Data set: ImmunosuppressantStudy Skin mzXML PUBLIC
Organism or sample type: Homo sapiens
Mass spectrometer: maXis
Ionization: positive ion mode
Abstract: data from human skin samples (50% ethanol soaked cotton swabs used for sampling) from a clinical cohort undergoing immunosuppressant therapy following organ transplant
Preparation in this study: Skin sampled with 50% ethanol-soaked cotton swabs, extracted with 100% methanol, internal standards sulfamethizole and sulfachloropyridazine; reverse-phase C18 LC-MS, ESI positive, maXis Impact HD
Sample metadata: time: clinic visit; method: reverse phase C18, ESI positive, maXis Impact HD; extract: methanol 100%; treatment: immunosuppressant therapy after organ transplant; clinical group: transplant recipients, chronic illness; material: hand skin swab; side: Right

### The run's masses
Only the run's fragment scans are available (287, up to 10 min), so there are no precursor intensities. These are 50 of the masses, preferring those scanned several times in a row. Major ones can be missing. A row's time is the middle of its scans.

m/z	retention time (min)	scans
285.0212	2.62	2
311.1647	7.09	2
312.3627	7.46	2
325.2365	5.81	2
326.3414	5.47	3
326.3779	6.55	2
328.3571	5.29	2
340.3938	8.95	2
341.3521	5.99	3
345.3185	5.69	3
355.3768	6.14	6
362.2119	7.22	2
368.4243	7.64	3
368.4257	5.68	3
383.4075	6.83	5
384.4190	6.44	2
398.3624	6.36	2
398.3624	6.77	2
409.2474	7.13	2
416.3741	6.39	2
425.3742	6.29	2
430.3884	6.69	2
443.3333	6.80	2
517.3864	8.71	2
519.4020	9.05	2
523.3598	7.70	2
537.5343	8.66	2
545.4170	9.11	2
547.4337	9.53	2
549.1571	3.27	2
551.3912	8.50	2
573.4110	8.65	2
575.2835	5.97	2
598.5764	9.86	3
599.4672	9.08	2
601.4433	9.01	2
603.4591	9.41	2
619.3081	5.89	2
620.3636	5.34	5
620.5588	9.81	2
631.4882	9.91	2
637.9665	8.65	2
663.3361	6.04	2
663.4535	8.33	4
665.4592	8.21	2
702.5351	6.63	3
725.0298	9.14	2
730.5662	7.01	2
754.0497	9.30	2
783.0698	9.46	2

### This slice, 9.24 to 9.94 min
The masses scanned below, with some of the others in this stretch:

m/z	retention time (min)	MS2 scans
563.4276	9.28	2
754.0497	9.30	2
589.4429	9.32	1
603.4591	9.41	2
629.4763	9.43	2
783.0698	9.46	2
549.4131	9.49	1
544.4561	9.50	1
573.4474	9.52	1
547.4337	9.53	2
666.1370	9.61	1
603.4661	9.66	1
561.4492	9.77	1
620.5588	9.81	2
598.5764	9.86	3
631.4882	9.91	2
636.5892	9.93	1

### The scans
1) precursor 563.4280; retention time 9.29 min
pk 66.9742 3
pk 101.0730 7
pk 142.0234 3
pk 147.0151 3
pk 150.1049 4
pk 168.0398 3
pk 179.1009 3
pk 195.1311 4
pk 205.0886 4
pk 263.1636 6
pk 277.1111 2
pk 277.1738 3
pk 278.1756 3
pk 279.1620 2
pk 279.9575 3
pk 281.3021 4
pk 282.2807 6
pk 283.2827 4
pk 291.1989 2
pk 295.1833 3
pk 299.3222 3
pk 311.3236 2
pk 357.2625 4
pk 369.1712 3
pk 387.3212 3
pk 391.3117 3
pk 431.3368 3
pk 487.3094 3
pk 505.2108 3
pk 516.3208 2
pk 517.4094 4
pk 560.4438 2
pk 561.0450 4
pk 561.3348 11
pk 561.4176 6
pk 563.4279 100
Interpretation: Best ion formula, uncertain: C32H60NaO6+. This scan alone may not settle the call.

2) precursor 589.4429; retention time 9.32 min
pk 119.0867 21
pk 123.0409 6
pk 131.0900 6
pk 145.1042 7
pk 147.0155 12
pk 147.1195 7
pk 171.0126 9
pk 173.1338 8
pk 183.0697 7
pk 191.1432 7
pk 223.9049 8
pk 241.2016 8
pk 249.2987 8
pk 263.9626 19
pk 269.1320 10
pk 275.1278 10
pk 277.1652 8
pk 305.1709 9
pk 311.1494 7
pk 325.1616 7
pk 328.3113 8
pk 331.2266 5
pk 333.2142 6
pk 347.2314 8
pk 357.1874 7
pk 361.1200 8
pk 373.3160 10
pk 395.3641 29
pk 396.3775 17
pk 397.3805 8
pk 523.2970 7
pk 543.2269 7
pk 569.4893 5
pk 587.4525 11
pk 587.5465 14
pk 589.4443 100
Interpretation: Best ion formula, uncertain: C36H61O6+. This scan alone may not settle the call.

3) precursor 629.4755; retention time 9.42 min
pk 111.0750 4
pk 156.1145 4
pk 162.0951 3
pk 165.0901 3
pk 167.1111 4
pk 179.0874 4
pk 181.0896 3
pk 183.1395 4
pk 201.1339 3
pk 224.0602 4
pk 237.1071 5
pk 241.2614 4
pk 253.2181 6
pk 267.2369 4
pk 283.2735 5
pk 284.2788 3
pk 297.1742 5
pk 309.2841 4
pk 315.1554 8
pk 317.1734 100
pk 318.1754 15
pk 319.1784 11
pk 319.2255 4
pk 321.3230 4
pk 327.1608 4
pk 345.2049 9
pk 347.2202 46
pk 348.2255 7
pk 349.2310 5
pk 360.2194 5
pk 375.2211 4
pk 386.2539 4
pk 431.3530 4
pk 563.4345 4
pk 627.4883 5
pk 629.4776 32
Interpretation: Best ion formula, uncertain: C37H66NaO6+. This ion alone may not settle the call.
Peak formulas, by exact mass:
  m/z 315.1554 C17H24NaO4+
  m/z 431.3530 C28H47O3+
  m/z 629.4776 C37H66NaO6+ (precursor)

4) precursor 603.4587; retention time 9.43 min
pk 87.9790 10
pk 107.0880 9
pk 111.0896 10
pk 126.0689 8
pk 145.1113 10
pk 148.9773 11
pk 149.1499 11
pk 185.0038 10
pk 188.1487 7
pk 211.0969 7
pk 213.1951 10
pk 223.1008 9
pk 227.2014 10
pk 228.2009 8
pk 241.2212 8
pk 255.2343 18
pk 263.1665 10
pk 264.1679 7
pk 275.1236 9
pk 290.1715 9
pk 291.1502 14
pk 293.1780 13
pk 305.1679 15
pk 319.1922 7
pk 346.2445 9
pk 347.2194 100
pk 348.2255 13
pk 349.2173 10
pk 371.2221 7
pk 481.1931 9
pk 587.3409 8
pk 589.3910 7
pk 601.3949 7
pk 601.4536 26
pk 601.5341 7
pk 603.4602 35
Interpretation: Best ion formula, uncertain: C37H63O6+. This scan alone may not settle the call.

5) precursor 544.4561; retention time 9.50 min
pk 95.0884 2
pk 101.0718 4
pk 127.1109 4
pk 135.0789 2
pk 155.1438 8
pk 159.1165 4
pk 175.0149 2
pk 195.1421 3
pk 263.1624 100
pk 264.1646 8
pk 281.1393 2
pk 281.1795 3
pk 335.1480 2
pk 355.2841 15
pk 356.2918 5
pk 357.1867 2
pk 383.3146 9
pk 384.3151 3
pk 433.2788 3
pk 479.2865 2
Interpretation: Best ion formula, uncertain: C31H62NO6+. This scan alone may not settle the call.

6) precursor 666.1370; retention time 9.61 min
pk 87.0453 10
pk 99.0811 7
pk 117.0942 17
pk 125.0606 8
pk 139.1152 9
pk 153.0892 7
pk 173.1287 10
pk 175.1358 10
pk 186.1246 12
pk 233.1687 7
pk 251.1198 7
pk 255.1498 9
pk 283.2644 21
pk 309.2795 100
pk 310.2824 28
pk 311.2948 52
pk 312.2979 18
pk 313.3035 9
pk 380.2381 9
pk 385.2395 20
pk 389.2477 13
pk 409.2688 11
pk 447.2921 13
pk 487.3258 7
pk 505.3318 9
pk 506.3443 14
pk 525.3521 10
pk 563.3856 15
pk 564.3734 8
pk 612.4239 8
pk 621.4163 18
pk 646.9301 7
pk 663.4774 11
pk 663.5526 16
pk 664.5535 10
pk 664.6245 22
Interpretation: Small ions: 125.0606 C7H9O2+, 99.0811 C6H11O+.

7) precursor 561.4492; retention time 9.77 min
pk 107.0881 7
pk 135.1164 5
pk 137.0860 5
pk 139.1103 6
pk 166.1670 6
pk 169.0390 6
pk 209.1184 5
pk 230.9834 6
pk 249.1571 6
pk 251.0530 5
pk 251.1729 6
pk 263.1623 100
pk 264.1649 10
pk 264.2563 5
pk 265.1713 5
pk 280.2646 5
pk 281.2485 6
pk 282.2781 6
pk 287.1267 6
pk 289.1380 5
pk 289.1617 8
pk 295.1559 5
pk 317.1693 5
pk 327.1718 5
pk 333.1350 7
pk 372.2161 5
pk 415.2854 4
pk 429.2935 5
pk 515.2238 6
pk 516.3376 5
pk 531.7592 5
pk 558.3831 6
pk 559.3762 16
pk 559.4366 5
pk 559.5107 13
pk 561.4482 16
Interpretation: Best ion formula, uncertain: C35H61O5+. This scan alone may not settle the call.

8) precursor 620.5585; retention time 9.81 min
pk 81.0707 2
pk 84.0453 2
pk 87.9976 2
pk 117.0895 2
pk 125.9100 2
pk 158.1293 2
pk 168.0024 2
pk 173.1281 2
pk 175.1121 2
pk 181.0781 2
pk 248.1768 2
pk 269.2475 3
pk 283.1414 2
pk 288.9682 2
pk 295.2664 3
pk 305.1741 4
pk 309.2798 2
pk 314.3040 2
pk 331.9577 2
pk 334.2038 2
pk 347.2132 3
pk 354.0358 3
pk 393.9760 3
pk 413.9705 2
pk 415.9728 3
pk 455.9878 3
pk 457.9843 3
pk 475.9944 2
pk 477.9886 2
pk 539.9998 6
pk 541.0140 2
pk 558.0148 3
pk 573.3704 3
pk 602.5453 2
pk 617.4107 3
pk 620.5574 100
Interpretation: Ion formula C37H75NNaO4+; adduct and structure open. This ion alone may not settle the call.

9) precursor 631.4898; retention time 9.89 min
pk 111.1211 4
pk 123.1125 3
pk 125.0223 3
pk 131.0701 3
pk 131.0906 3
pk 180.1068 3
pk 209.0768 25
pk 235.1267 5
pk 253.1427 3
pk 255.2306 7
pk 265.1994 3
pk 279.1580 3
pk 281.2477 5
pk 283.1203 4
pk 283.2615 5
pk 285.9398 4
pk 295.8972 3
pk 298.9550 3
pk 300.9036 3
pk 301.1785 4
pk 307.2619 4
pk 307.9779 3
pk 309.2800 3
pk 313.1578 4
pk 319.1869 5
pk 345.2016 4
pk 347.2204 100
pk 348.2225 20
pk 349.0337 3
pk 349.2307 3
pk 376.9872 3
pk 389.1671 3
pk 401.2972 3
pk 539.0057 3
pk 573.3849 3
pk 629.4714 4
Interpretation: Formula candidates: C34H67N2O8+ 0.20.

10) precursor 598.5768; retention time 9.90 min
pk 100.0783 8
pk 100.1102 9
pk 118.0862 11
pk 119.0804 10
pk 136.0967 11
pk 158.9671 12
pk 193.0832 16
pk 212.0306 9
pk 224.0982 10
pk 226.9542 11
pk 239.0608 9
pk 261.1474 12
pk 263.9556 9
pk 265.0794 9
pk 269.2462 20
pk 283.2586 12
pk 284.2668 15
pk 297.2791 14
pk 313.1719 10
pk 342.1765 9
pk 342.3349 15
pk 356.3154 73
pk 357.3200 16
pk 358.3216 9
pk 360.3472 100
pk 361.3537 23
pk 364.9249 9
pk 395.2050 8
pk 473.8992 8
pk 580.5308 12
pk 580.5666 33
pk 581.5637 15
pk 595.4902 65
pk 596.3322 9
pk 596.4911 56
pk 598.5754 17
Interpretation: Ion formula C37H76NO4+; adduct and structure open.

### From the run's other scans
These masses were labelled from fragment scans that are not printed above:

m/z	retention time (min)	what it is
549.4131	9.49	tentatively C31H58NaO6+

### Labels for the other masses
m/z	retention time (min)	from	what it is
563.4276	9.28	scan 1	tentatively C32H60NaO6+
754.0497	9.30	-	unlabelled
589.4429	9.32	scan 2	tentatively C36H61O6+
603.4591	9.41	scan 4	tentatively C37H63O6+
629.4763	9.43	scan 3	tentatively C37H66NaO6+
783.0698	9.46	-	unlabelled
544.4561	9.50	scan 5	tentatively C31H62NO6+
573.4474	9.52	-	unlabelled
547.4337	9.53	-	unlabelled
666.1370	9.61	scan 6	unlabelled
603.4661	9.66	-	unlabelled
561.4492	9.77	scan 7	tentatively C35H61O5+
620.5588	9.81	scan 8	probably C37H75NNaO4+
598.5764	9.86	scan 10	probably C37H76NO4+
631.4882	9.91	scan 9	unlabelled
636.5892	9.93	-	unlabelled